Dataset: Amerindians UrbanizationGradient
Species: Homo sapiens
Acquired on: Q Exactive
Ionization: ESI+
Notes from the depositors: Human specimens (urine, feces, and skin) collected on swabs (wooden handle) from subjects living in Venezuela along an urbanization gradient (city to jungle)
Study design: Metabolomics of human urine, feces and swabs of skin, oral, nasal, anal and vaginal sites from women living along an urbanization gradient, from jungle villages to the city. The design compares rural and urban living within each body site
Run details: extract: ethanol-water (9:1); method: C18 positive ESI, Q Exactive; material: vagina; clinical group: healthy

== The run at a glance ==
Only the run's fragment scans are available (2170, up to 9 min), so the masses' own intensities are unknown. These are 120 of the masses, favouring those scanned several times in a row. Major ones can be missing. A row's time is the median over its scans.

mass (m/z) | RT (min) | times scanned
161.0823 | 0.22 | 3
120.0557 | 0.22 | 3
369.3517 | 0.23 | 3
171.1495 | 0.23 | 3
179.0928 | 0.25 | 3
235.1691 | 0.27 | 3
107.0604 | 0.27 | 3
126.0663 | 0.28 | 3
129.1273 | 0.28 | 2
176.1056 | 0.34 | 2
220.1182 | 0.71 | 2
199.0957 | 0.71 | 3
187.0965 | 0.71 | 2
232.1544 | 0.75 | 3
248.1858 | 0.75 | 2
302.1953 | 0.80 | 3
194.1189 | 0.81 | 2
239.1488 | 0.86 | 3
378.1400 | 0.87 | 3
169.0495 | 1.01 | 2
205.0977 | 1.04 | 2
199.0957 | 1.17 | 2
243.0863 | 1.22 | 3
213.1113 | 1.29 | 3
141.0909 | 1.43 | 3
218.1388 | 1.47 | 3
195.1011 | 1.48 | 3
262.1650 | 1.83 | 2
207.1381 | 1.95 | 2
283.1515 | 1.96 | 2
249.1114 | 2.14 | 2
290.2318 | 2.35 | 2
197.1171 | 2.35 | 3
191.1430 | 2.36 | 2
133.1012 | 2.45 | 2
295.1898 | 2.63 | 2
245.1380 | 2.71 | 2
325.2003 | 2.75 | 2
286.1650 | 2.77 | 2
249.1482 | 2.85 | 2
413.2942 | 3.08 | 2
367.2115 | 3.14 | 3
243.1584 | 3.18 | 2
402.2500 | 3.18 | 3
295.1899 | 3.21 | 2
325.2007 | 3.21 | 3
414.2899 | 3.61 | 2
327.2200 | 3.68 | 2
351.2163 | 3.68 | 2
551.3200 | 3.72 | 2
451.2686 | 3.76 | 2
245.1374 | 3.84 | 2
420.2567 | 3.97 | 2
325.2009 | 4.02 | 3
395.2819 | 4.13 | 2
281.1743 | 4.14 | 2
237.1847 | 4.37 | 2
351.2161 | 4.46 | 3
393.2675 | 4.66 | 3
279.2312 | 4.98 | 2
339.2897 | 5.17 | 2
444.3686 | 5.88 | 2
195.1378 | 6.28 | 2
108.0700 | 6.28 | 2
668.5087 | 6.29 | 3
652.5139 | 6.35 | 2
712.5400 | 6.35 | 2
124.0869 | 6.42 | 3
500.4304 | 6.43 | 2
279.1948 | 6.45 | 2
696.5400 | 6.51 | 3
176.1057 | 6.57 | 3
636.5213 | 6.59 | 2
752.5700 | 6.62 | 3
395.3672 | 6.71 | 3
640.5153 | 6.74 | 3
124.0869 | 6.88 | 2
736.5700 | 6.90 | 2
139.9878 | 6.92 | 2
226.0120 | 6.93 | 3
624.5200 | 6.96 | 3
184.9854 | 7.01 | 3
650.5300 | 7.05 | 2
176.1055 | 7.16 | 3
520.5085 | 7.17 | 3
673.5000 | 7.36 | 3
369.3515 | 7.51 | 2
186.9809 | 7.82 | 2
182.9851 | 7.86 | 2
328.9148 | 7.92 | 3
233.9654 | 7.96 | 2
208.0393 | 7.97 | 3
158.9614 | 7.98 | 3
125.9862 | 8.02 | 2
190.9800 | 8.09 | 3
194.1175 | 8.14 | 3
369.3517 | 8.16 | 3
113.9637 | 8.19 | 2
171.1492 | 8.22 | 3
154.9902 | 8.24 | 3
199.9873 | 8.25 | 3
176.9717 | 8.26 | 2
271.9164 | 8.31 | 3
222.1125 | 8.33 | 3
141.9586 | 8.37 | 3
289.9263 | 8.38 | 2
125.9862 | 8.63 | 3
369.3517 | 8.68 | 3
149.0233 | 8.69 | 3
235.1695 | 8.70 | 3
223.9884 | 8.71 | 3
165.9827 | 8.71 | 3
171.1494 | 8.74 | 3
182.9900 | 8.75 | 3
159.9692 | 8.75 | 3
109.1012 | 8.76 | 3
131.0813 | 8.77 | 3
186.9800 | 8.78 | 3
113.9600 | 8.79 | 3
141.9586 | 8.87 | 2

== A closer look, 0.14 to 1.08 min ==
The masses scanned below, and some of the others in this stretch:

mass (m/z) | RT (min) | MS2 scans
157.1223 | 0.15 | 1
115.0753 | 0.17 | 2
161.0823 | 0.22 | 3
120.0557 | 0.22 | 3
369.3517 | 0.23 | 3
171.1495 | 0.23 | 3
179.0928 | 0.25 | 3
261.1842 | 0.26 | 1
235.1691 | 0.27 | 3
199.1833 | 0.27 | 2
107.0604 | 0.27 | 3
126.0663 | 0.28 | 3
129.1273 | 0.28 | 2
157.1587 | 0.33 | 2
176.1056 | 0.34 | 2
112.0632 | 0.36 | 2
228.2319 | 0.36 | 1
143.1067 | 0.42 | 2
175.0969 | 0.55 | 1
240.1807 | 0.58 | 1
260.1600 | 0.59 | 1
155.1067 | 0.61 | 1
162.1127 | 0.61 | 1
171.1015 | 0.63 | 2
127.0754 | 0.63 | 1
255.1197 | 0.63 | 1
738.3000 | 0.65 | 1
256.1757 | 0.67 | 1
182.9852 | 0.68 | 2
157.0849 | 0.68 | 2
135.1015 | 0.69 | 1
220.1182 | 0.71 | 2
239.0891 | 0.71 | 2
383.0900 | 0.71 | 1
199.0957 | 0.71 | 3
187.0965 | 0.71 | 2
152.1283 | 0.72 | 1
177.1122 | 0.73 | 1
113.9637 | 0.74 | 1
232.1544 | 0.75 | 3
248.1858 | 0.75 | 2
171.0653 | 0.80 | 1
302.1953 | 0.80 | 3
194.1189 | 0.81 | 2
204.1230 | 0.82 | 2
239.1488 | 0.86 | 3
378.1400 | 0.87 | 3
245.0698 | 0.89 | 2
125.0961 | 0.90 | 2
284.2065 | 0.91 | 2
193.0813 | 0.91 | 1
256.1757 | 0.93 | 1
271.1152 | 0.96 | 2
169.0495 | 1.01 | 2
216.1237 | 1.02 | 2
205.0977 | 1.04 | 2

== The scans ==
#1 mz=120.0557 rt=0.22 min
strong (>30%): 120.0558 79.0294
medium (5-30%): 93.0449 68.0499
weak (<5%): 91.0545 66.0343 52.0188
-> Ion formula C6H6N3+; adduct and structure open.
Peak formulas, by exact mass:
- 120.0558 = C6H6N3+ precursor
- 93.0449 = C5H5N2+ (loss of HCN)
- 79.0294 = C4H3N2+ (loss of C2H3N)
- 66.0343 = C4H4N+ (loss of C2H2N2)
- 52.0188 = C3H2N+ (loss of C3H4N2)

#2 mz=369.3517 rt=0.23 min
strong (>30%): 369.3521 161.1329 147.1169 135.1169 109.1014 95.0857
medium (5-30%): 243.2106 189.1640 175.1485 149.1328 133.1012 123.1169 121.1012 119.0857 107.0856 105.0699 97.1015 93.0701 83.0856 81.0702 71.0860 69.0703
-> Ion formula C27H45+; adduct and structure open. Class: Steroids and steroid derivatives.
Peak formulas, by exact mass:
- 369.3521 = C27H45+ precursor
- 243.2106 = C18H27+ (loss of C9H18)
- 189.1640 = C14H21+ (loss of C13H24)
- 175.1485 = C13H19+ (loss of C14H26)
- 161.1329 = C12H17+
- 149.1328 = C11H17+
- 147.1169 = C11H15+
- 135.1169 = C10H15+
- 123.1169 = C9H15+
- 119.0857 = C9H11+
- 109.1014 = C8H13+
- 107.0856 = C8H11+
- 105.0699 = C8H9+
- 97.1015 = C7H13+
- 95.0857 = C7H11+
- 93.0701 = C7H9+
- 83.0856 = C6H11+
- 81.0702 = C6H9+
- 71.0860 = C5H11+
- 69.0703 = C5H9+

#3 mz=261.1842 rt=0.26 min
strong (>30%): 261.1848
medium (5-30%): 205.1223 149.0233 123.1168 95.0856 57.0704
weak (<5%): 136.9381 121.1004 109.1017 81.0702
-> Ion formula C17H25O2+; adduct and structure open.
Chance of each structure for C17H24O2 [M+H]+:
- 1-(3,5-ditert-butyl-4-hydroxyphenyl)prop-2-en-1-one, C=CC(=O)c1cc(C(C)(C)C)c(O)c(C(C)(C)C)c1 (0.08)
- 6,8-ditert-butyl-3,4-dihydrochromen-2-one, CC(C)(C)c1cc2c(c(C(C)(C)C)c1)OC(=O)CC2 (0.03)
- CC(=O)c1cc(C(C)(C)C)c(C=O)c(C(C)(C)C)c1 (in silico) (0.03)
- other (0.86)
Peak formulas, by exact mass:
- 261.1848 = C17H25O2+ precursor
- 205.1223 = C13H17O2+ (loss of C4H8)
- 123.1168 = C9H15+ (loss of C8H10O2)
- 109.1017 = C8H13+ (loss of C9H12O2)
- 95.0856 = C7H11+ (loss of C10H14O2)
- 81.0702 = C6H9+ (loss of C11H16O2)
- 57.0704 = C4H9+

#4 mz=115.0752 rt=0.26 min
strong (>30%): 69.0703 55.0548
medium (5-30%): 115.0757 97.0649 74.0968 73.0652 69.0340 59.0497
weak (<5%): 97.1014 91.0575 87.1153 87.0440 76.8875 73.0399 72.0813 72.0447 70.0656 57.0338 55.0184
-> Level 3: related to the [M+H]+ ion of Mevalolactone, CC1(O)CCOC(=O)C1, with -O (-15.9949 Da). That gives C6H10O2 ([M+H]+). Reads as one oxygen fewer (a deoxy form). Treat the relationship as a lead only.
Peak formulas, by exact mass:
- 115.0757 = C6H11O2+ precursor
- 97.0649 = C6H9O+ (loss of H2O)
- 87.0440 = C4H7O2+ (loss of C2H4)
- 73.0652 = C4H9O+ (loss of C2H2O)
- 69.0703 = C5H9+ (loss of CH2O2)
- 69.0340 = C4H5O+ (loss of C2H6O)
- 59.0497 = C3H7O+ (loss of C3H4O)
- 55.0548 = C4H7+ (loss of C2H4O2)

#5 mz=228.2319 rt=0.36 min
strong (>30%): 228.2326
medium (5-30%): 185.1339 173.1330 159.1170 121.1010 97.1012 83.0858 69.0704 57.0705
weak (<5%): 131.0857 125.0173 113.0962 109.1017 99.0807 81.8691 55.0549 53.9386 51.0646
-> Ion formula C14H30NO+; adduct and structure open.
Peak formulas, by exact mass:
- 228.2326 = C14H30NO+ precursor
- 113.0962 = C7H13O+ (loss of C7H17N)
- 109.1017 = C8H13+
- 99.0807 = C6H11O+ (loss of C8H19N)
- 97.1012 = C7H13+ (loss of C7H17NO)
- 83.0858 = C6H11+ (loss of C8H19NO)
- 69.0704 = C5H9+ (loss of C9H21NO)
- 57.0705 = C4H9+ (loss of C10H21NO)
- 55.0549 = C4H7+ (loss of C10H23NO)

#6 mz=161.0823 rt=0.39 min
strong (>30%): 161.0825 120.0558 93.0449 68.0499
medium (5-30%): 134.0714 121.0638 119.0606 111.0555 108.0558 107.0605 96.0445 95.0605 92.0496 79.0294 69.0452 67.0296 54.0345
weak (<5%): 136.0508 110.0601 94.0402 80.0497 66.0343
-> Ion formula C8H9N4+; adduct and structure open.
Peak formulas, by exact mass:
- 161.0825 = C8H9N4+ precursor
- 134.0714 = C7H8N3+ (loss of HCN)
- 121.0638 = C6H7N3+•
- 120.0558 = C6H6N3+ (loss of C2H3N)
- 119.0606 = C7H7N2+ (loss of CH2N2)
- 108.0558 = C5H6N3+ (loss of C3H3N)
- 107.0605 = C6H7N2+ (loss of C2H2N2)
- 95.0605 = C5H7N2+ (loss of C3H2N2)
- 93.0449 = C5H5N2+ (loss of C3H4N2)
- 92.0496 = C6H6N+ (loss of C2H3N3)
- 79.0294 = C4H3N2+ (loss of C4H6N2)
- 69.0452 = C3H5N2+ (loss of C5H4N2)
- 68.0499 = C4H6N+ (loss of C4H3N3)
- 67.0296 = C3H3N2+ (loss of C5H6N2)
- 54.0345 = C3H4N+ (loss of C5H5N3)

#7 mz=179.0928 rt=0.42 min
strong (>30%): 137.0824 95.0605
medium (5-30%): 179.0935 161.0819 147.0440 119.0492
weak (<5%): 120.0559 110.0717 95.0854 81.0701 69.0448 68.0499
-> Ion formula C8H11N4O+; adduct and structure open.
Peak formulas, by exact mass:
- 179.0935 = C8H11N4O+ precursor
- 161.0819 = C8H9N4+ (loss of H2O)
- 137.0824 = C6H9N4+ (loss of C2H2O)
- 95.0605 = C5H7N2+ (loss of C3H4N2O)

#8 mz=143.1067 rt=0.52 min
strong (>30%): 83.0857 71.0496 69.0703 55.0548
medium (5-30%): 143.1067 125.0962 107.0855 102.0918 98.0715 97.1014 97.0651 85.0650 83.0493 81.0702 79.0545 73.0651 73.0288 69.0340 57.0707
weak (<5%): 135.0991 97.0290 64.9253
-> Likely formula C8H14O2 ([M+H]+, ion C8H15O2+).
Chance of each structure for C8H14O2 [M+H]+:
- CCCC1CCCC(=O)O1 (0.10)
- other (0.90)
Peak formulas, by exact mass:
- 143.1067 = C8H15O2+ precursor
- 107.0855 = C8H11+ (loss of 2 H2O)
- 97.1014 = C7H13+ (loss of CH2O2)
- 97.0651 = C6H9O+ (loss of C2H6O)
- 85.0650 = C5H9O+ (loss of C3H6O)
- 83.0857 = C6H11+ (loss of C2H4O2)
- 83.0493 = C5H7O+ (loss of C3H8O)
- 81.0702 = C6H9+ (loss of C2H6O2)
- 79.0545 = C6H7+
- 73.0651 = C4H9O+ (loss of C4H6O)
- 73.0288 = C3H5O2+ (loss of C5H10)
- 71.0496 = C4H7O+ (loss of C4H8O)
- 69.0703 = C5H9+ (loss of C3H6O2)
- 69.0340 = C4H5O+ (loss of C4H10O)
- 57.0707 = C4H9+ (loss of C4H6O2)
- 55.0548 = C4H7+ (loss of C4H8O2)

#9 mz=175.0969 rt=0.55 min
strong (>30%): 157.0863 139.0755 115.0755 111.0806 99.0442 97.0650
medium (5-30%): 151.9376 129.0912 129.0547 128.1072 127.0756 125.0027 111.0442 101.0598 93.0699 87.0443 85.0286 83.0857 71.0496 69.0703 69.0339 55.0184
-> Likely formula C8H14O4 ([M+H]+, ion C8H15O4+).
Peak formulas, by exact mass:
- 157.0863 = C8H13O3+ (loss of H2O)
- 139.0755 = C8H11O2+ (loss of 2 H2O)
- 129.0912 = C7H13O2+ (loss of CH2O2)
- 129.0547 = C6H9O3+ (loss of C2H6O)
- 127.0756 = C7H11O2+ (loss of CH4O2)
- 115.0755 = C6H11O2+ (loss of C2H4O2)
- 111.0806 = C7H11O+ (loss of CH2O2 + H2O)
- 111.0442 = C6H7O2+
- 101.0598 = C5H9O2+ (loss of C3H6O2)
- 99.0442 = C5H7O2+ (loss of C3H8O2)
- 97.0650 = C6H9O+ (loss of C2H6O3)
- 93.0699 = C7H9+
- 87.0443 = C4H7O2+ (loss of C4H8O2)
- 85.0286 = C4H5O2+ (loss of C4H10O2)
- 83.0857 = C6H11+ (loss of C2H4O4)
- 71.0496 = C4H7O+ (loss of C4H8O3)
- 69.0703 = C5H9+ (loss of C3H6O4)
- 69.0339 = C4H5O+ (loss of C4H10O3)
- 55.0184 = C3H3O+ (loss of C5H12O3)

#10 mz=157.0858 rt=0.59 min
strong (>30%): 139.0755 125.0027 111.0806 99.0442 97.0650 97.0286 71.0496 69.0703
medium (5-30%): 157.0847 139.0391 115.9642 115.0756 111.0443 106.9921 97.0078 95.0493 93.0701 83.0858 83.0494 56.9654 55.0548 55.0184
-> Ion formula C8H13O3+; adduct and structure open.
Peak formulas, by exact mass:
- 157.0847 = C8H13O3+ precursor
- 139.0755 = C8H11O2+ (loss of H2O)
- 115.0756 = C6H11O2+ (loss of C2H2O)
- 111.0806 = C7H11O+ (loss of CH2O2)
- 111.0443 = C6H7O2+ (loss of C2H6O)
- 99.0442 = C5H7O2+ (loss of C3H6O)
- 97.0650 = C6H9O+ (loss of C2H4O2)
- 97.0286 = C5H5O2+ (loss of C3H8O)
- 95.0493 = C6H7O+ (loss of C2H6O2)
- 93.0701 = C7H9+ (loss of CH2O2 + H2O)
- 83.0858 = C6H11+ (loss of C2H2O3)
- 83.0494 = C5H7O+ (loss of C3H6O2)
- 71.0496 = C4H7O+ (loss of C4H6O2)
- 69.0703 = C5H9+ (loss of C3H4O3)
- 55.0548 = C4H7+ (loss of C4H6O3)
- 55.0184 = C3H3O+ (loss of C5H10O2)

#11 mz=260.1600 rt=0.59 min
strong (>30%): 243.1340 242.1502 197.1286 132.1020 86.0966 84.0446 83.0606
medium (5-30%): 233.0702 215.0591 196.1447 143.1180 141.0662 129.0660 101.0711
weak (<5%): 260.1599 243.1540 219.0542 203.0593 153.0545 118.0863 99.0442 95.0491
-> Likely formula C11H21N3O4 ([M+H]+, ion C11H22N3O4+). Class: Carboxylic acids and derivatives.
Chance of each structure for C11H21N3O4 [M+H]+:
- Gln-Ile, CCC(C)C(NC(=O)C(N)CCC(N)=O)C(=O)O (0.10)
- Gln-Leu, CC(C)CC(NC(=O)C(N)CCC(N)=O)C(=O)O (0.06)
- other (0.84)
Peak formulas, by exact mass:
- 260.1599 = C11H22N3O4+ precursor
- 243.1340 = C11H19N2O4+ (loss of NH3)
- 242.1502 = C11H20N3O3+ (loss of H2O)
- 197.1286 = C10H17N2O2+ (loss of CH5NO2)
- 196.1447 = C10H18N3O+ (loss of CH2O2 + H2O)
- 143.1180 = C7H15N2O+ (loss of C4H7NO3)
- 141.0662 = C6H9N2O2+ (loss of C5H13NO2)
- 132.1020 = C6H14NO2+ (loss of C5H8N2O2)
- 129.0660 = C5H9N2O2+ (loss of C6H13NO2)
- 101.0711 = C4H9N2O+ (loss of C7H13NO3)
- 86.0966 = C5H12N+ (loss of C6H10N2O4)
- 84.0446 = C4H6NO+ (loss of C7H16N2O3)
- 83.0606 = C4H7N2+ (loss of C7H15NO4)

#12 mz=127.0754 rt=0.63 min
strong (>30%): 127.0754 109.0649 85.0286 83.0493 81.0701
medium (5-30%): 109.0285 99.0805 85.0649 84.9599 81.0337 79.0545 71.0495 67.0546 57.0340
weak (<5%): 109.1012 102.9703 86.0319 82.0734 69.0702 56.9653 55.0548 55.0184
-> Ion formula C7H11O2+; adduct and structure open.
Peak formulas, by exact mass:
- 127.0754 = C7H11O2+ precursor
- 109.0649 = C7H9O+ (loss of H2O)
- 99.0805 = C6H11O+ (loss of CO)
- 85.0649 = C5H9O+ (loss of C2H2O)
- 85.0286 = C4H5O2+ (loss of C3H6)
- 83.0493 = C5H7O+ (loss of C2H4O)
- 81.0701 = C6H9+ (loss of CH2O2)
- 81.0337 = C5H5O+ (loss of C2H6O)
- 79.0545 = C6H7+ (loss of CH4O2)
- 71.0495 = C4H7O+ (loss of C3H4O)
- 67.0546 = C5H7+ (loss of C2H4O2)
- 57.0340 = C3H5O+ (loss of C4H6O)
- 55.0184 = C3H3O+ (loss of C4H8O)

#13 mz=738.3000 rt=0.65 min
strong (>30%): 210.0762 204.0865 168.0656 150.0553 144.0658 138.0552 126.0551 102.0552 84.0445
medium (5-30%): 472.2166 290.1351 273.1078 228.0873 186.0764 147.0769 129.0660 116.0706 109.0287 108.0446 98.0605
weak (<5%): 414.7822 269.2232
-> C29H47N5O17, seen as [M+H]+. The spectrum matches (NAG)(DAM)-Aq, CC(=O)NC1C(OC2C(COC(C)=O)OC(O)C(NC(C)=O)C2OC(C)C(=O)NC(C)C(=O)NC(CCC(=O)O)C(N)=O)OC(CO)C(O)C1O (MSI level 2). Ambiguous: (DAG)(NAM)-Aq (CC(=O)NC1C(OC2C(CO)OC(O)C(NC(C)=O)C2OC(C)C(=O)NC(C)C(=O)NC(CCC(=O)O)C(N)=O)OC(COC(C)=O)C(O)C1O) fits too.
Peak formulas, by exact mass:
- 273.1078 = C11H17N2O6+
- 210.0762 = C10H12NO4+
- 204.0865 = C8H14NO5+
- 168.0656 = C8H10NO3+
- 150.0553 = C8H8NO2+
- 144.0658 = C6H10NO3+
- 138.0552 = C7H8NO2+
- 129.0660 = C5H9N2O2+
- 126.0551 = C6H8NO2+
- 116.0706 = C5H10NO2+
- 109.0287 = C6H5O2+
- 108.0446 = C6H6NO+
- 102.0552 = C4H8NO2+
- 98.0605 = C5H8NO+
- 84.0445 = C4H6NO+

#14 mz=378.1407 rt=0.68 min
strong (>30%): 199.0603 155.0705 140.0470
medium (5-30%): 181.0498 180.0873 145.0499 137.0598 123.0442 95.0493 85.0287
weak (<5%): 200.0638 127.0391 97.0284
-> [M+NH4]+ of C15H20O10: Glucosyringic acid, COc1cc(C(=O)O)cc(OC)c1OC1OC(CO)C(O)C(O)C1O, or an isomer much like it. Class: Tannins.
Chance of each structure for C15H20O10 [M+NH4]+:
- Glucosyringic acid, COc1cc(C(=O)O)cc(OC)c1OC1OC(CO)C(O)C(O)C1O (0.40)
- Benzoic acid + 1O, 2MeO, O-Hex, COc1cc(C(=O)OC2OC(CO)C(O)C(O)C2O)cc(OC)c1O (0.12)
- other (0.48)
Peak formulas, by exact mass:
- 199.0603 = C9H11O5+ (loss of C6H13NO5)
- 181.0498 = C9H9O4+ (loss of C6H15NO6)
- 180.0873 = C6H14NO5+ (loss of C9H10O5)
- 155.0705 = C8H11O3+
- 145.0499 = C6H9O4+
- 140.0470 = C7H8O3+•
- 137.0598 = C8H9O2+
- 123.0442 = C7H7O2+
- 97.0284 = C5H5O2+
- 95.0493 = C6H7O+
- 85.0287 = C4H5O2+

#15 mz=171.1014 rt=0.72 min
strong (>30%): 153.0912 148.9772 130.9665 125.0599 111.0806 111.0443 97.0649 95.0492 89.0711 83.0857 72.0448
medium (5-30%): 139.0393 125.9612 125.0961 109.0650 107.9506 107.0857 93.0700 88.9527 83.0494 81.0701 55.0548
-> Likely formula C9H14O3 ([M+H]+, ion C9H15O3+).
Peak formulas, by exact mass:
- 153.0912 = C9H13O2+ (loss of H2O)
- 125.0599 = C7H9O2+ (loss of C2H6O)
- 111.0806 = C7H11O+ (loss of C2H4O2)
- 111.0443 = C6H7O2+ (loss of C3H8O)
- 109.0650 = C7H9O+ (loss of C2H6O2)
- 107.0857 = C8H11+ (loss of CH2O2 + H2O)
- 97.0649 = C6H9O+ (loss of C3H6O2)
- 95.0492 = C6H7O+ (loss of C3H8O2)
- 93.0700 = C7H9+ (loss of C2H6O3)
- 83.0857 = C6H11+ (loss of C3H4O3)
- 83.0494 = C5H7O+ (loss of C4H8O2)
- 81.0701 = C6H9+ (loss of C3H6O3)
- 55.0548 = C4H7+ (loss of C5H8O3)

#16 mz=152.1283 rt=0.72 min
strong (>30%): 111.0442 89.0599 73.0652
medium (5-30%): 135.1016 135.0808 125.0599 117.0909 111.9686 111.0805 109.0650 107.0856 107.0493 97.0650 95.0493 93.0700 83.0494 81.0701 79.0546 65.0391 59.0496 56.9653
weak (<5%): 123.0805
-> [M+NH4]+ of C6H14O3; best candidate, uncertain: 2-(2-Ethoxyethoxy)ethanol, CCOCCOCCO. Class: Organooxygen compounds.
Chance of each structure for C6H14O3 [M+NH4]+:
- 2-(2-Ethoxyethoxy)ethanol, CCOCCOCCO (0.63)
- other (0.37)
Peak formulas, by exact mass:
- 135.1016 = C6H15O3+ (loss of NH3)
- 117.0909 = C6H13O2+ (loss of H2O + NH3)
- 89.0599 = C4H9O2+
- 83.0494 = C5H7O+
- 81.0701 = C6H9+
- 73.0652 = C4H9O+
- 65.0391 = C5H5+
- 59.0496 = C3H7O+

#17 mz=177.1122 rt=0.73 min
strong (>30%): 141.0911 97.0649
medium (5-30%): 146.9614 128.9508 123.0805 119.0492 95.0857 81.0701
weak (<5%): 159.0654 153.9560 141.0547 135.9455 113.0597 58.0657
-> Likely formula C8H16O4 ([M+H]+, ion C8H17O4+).
Chance of each structure for C8H16O4 [M+H]+:
- CC(O)C1(O)CCC(O)OC1C (in silico) (0.18)
- 2,3-Dihydropyrenophorolic acid, CC(O)CCC(O)CCC(=O)O (0.04)
- other (0.78)
Peak formulas, by exact mass:
- 141.0911 = C8H13O2+ (loss of 2 H2O)
- 97.0649 = C6H9O+
- 95.0857 = C7H11+
- 81.0701 = C6H9+

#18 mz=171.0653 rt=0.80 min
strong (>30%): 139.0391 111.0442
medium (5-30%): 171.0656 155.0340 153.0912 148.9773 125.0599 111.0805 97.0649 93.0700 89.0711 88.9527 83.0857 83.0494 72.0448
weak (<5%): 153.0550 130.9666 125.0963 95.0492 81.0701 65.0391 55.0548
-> Likely formula C8H10O4 ([M+H]+, ion C8H11O4+).
Peak formulas, by exact mass:
- 171.0656 = C8H11O4+ precursor
- 155.0340 = C7H7O4+ (loss of CH4)
- 139.0391 = C7H7O3+ (loss of CH4O)
- 125.0599 = C7H9O2+ (loss of CH2O2)
- 111.0442 = C6H7O2+ (loss of C2H4O2)
- 97.0649 = C6H9O+ (loss of C2H2O3)
- 93.0700 = C7H9+ (loss of CH2O4)
- 83.0857 = C6H11+ (loss of C2O4)
- 83.0494 = C5H7O+ (loss of C3H4O3)
- 81.0701 = C6H9+ (loss of C2H2O4)
- 65.0391 = C5H5+ (loss of C3H6O4)
- 55.0548 = C4H7+ (loss of C4H4O4)

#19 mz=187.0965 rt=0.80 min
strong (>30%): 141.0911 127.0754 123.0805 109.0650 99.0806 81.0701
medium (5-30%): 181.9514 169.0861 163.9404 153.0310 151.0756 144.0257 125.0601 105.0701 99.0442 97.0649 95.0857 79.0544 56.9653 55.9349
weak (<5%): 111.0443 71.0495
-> Likely formula C9H14O4 ([M+H]+, ion C9H15O4+).
Peak formulas, by exact mass:
- 169.0861 = C9H13O3+ (loss of H2O)
- 151.0756 = C9H11O2+ (loss of 2 H2O)
- 141.0911 = C8H13O2+ (loss of CH2O2)
- 127.0754 = C7H11O2+ (loss of C2H4O2)
- 125.0601 = C7H9O2+ (loss of C2H6O2)
- 111.0443 = C6H7O2+ (loss of C3H8O2)
- 109.0650 = C7H9O+ (loss of C2H6O3)
- 105.0701 = C8H9+
- 99.0806 = C6H11O+ (loss of C3H4O3)
- 99.0442 = C5H7O2+ (loss of C4H8O2)
- 97.0649 = C6H9O+ (loss of C3H6O3)
- 95.0857 = C7H11+ (loss of C2H4O4)
- 81.0701 = C6H9+ (loss of C3H6O4)
- 79.0544 = C6H7+ (loss of C3H8O4)
- 71.0495 = C4H7O+ (loss of C5H8O3)

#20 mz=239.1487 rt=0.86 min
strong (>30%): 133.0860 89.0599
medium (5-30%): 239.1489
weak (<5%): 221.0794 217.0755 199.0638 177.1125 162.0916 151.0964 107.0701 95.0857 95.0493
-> Ion formula C10H23O6+; adduct and structure open. Class: Organooxygen compounds. Possibly formed in the source.
Peak formulas, by exact mass:
- 239.1489 = C10H23O6+ precursor
- 177.1125 = C8H17O4+ (loss of C2H6O2)
- 151.0964 = C6H15O4+ (loss of C4H8O2)
- 89.0599 = C4H9O2+ (loss of C6H14O4)

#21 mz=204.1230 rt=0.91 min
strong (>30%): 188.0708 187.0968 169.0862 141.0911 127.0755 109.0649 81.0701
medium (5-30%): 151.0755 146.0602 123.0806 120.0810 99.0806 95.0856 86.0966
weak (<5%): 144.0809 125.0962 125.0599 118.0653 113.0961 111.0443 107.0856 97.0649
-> Ion formula C9H18NO4+; adduct and structure open.
Peak formulas, by exact mass:
- 187.0968 = C9H15O4+ (loss of NH3)
- 169.0862 = C9H13O3+ (loss of H2O + NH3)
- 151.0755 = C9H11O2+ (loss of 2 H2O + NH3)
- 141.0911 = C8H13O2+ (loss of CH5NO2)
- 127.0755 = C7H11O2+ (loss of C2H7NO2)
- 125.0599 = C7H9O2+
- 111.0443 = C6H7O2+
- 109.0649 = C7H9O+
- 99.0806 = C6H11O+ (loss of C3H7NO3)
- 97.0649 = C6H9O+ (loss of C3H9NO3)
- 95.0856 = C7H11+ (loss of C2H7NO4)
- 81.0701 = C6H9+ (loss of C3H9NO4)

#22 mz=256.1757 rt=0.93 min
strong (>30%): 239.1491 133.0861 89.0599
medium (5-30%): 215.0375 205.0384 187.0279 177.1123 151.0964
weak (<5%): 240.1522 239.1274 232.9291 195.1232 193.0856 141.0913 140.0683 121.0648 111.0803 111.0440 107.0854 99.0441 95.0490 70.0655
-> Likely pentaethylene glycol, OCCOCCOCCOCCOCCO (C10H22O6, [M+NH4]+). Class: Organooxygen compounds.
Chance of each structure for C10H22O6 [M+NH4]+:
- pentaethylene glycol, OCCOCCOCCOCCOCCO (0.88)
- other (0.12)
Peak formulas, by exact mass:
- 239.1491 = C10H23O6+ (loss of NH3)
- 177.1123 = C8H17O4+ (piece *CCOCCOCCOCCO)
- 151.0964 = C6H15O4+ (piece *OCCOCCOCCO)
- 99.0441 = C5H7O2+
- 89.0599 = C4H9O2+ (piece *CCOCCO)

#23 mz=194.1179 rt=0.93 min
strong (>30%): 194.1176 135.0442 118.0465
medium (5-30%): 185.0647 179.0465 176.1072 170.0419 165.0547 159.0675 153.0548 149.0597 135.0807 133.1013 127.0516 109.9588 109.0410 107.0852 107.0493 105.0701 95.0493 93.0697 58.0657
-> Ion formula C11H16NO2+; adduct and structure open.
Peak formulas, by exact mass:
- 194.1176 = C11H16NO2+ precursor
- 176.1072 = C11H14NO+ (loss of H2O)
- 149.0597 = C9H9O2+ (loss of C2H7N)
- 135.0442 = C8H7O2+ (loss of C3H9N)
- 107.0852 = C8H11+ (loss of C3H5NO2)
- 107.0493 = C7H7O+ (loss of C4H9NO)
- 105.0701 = C8H9+ (loss of C3H7NO2)
- 95.0493 = C6H7O+ (loss of C5H9NO)
- 93.0697 = C7H9+ (loss of C4H7NO2)
- 58.0657 = C3H8N+ (loss of C8H8O2)

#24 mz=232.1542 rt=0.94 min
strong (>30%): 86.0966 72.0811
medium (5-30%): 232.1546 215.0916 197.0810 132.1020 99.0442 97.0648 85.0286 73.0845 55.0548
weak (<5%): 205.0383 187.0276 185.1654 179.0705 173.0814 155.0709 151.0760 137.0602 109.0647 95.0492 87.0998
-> Ion formula C11H22NO4+; adduct and structure open. Class: Carboxylic acids and derivatives.
Peak formulas, by exact mass:
- 232.1546 = C11H22NO4+ precursor
- 132.1020 = C6H14NO2+ (loss of C5H8O2)
- 99.0442 = C5H7O2+ (loss of C6H15NO2)
- 97.0648 = C6H9O+ (loss of C5H13NO3)
- 95.0492 = C6H7O+
- 86.0966 = C5H12N+ (loss of C6H10O4)
- 85.0286 = C4H5O2+ (loss of C7H17NO2)
- 72.0811 = C4H10N+ (loss of C7H12O4)
- 55.0548 = C4H7+ (loss of C7H15NO4)

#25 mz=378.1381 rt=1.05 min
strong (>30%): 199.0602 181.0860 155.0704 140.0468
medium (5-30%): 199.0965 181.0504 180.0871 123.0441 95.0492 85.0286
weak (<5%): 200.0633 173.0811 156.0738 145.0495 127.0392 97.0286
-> [M+NH4]+ of C15H20O10: Glucosyringic acid, COc1cc(C(=O)O)cc(OC)c1OC1OC(CO)C(O)C(O)C1O, or an isomer much like it. Class: Tannins.
Chance of each structure for C15H20O10 [M+NH4]+:
- Glucosyringic acid, COc1cc(C(=O)O)cc(OC)c1OC1OC(CO)C(O)C(O)C1O (0.35)
- Benzoic acid + 1O, 2MeO, O-Hex, COc1cc(C(=O)OC2OC(CO)C(O)C(O)C2O)cc(OC)c1O (0.18)
- other (0.47)
Peak formulas, by exact mass:
- 199.0965 = C10H15O4+ (loss of C5H9NO6)
- 199.0602 = C9H11O5+ (loss of C6H13NO5)
- 181.0860 = C10H13O3+ (loss of C5H11NO7)
- 181.0504 = C9H9O4+ (loss of C6H15NO6)
- 180.0871 = C6H14NO5+ (loss of C9H10O5)
- 155.0704 = C8H11O3+
- 145.0495 = C6H9O4+
- 140.0468 = C7H8O3+•
- 123.0441 = C7H7O2+
- 97.0286 = C5H5O2+
- 95.0492 = C6H7O+
- 85.0286 = C4H5O2+

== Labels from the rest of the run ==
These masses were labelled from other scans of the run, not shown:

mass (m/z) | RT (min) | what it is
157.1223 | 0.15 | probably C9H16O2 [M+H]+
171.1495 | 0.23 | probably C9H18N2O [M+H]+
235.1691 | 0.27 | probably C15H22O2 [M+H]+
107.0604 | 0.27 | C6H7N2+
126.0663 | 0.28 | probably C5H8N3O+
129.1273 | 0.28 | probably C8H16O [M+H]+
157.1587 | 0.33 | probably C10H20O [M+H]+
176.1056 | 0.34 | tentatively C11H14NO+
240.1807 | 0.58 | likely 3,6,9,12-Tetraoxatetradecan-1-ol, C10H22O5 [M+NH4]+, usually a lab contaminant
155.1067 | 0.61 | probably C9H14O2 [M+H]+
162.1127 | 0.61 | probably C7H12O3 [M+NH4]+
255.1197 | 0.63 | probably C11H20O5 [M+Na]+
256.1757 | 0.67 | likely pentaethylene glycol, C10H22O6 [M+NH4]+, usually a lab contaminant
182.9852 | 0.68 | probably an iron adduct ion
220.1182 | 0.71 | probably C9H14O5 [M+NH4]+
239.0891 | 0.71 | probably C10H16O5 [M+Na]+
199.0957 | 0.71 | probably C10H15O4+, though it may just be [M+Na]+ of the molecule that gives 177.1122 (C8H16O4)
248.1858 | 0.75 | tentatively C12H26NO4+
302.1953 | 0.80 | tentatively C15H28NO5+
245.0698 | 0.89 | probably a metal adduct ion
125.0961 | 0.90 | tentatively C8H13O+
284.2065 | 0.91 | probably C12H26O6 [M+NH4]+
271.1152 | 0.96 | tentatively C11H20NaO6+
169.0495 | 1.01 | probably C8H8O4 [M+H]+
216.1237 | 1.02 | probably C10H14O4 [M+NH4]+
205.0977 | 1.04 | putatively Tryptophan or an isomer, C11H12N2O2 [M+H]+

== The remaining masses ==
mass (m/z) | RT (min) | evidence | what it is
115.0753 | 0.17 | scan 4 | probably C6H10O2 [M+H]+
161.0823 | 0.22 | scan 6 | C8H9N4+
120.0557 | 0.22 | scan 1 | C6H6N3+
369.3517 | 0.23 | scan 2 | C27H45+
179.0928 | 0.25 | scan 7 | C8H11N4O+
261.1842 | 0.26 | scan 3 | C17H25O2+
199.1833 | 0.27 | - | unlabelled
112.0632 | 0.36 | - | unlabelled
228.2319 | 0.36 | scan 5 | C14H30NO+
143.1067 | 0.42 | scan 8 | probably C8H14O2 [M+H]+
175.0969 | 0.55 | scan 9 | probably C8H14O4 [M+H]+
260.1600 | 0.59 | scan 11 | probably C11H21N3O4 [M+H]+
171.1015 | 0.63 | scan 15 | probably C9H14O3 [M+H]+
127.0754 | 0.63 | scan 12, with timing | probably [M+H-H2O]+ of the molecule that gives 162.1127 (C7H12O3)
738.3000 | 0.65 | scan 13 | putatively (NAG)(DAM)-Aq or an isomer, C29H47N5O17 [M+H]+
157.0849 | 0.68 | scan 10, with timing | C8H13O3+, though it may just be [M+Na]+ of the molecule that gives 152.1283 (tentatively 2-(2-Ethoxyethoxy)ethanol), usually a lab contaminant
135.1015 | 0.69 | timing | probably [M+H]+ of the molecule that gives 152.1283 (tentatively 2-(2-Ethoxyethoxy)ethanol), usually a lab contaminant
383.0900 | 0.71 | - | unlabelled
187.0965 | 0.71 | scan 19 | probably C9H14O4 [M+H]+
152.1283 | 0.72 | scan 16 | tentatively 2-(2-Ethoxyethoxy)ethanol, C6H14O3 [M+NH4]+, usually a lab contaminant
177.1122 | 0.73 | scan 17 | probably C8H16O4 [M+H]+
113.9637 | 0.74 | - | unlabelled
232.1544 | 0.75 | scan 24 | C11H22NO4+
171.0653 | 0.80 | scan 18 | probably C8H10O4 [M+H]+
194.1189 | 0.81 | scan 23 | C11H16NO2+
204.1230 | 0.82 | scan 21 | C9H18NO4+
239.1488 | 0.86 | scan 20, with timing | probably [M+H]+ of the molecule that gives 256.1757 (likely pentaethylene glycol), usually a lab contaminant
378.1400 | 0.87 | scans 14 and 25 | Glucosyringic acid or an isomer, C15H20O10 [M+NH4]+
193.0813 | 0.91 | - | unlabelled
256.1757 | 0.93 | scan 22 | likely pentaethylene glycol, C10H22O6 [M+NH4]+, usually a lab contaminant

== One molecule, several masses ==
- At 0.61 min, 2 masses probably come from one molecule, C7H12O3: 162.1127 [M+NH4]+ and 127.0754 [M+H-H2O]+.
- At 0.72 min, 2 masses probably come from one molecule, tentatively 2-(2-Ethoxyethoxy)ethanol (C6H14O3), usually a lab contaminant: 152.1283 [M+NH4]+ and 135.1015 [M+H]+.
- At 0.93 min, 2 masses probably come from one molecule, likely pentaethylene glycol (C10H22O6), usually a lab contaminant: 256.1757 [M+NH4]+ and 239.1488 [M+H]+.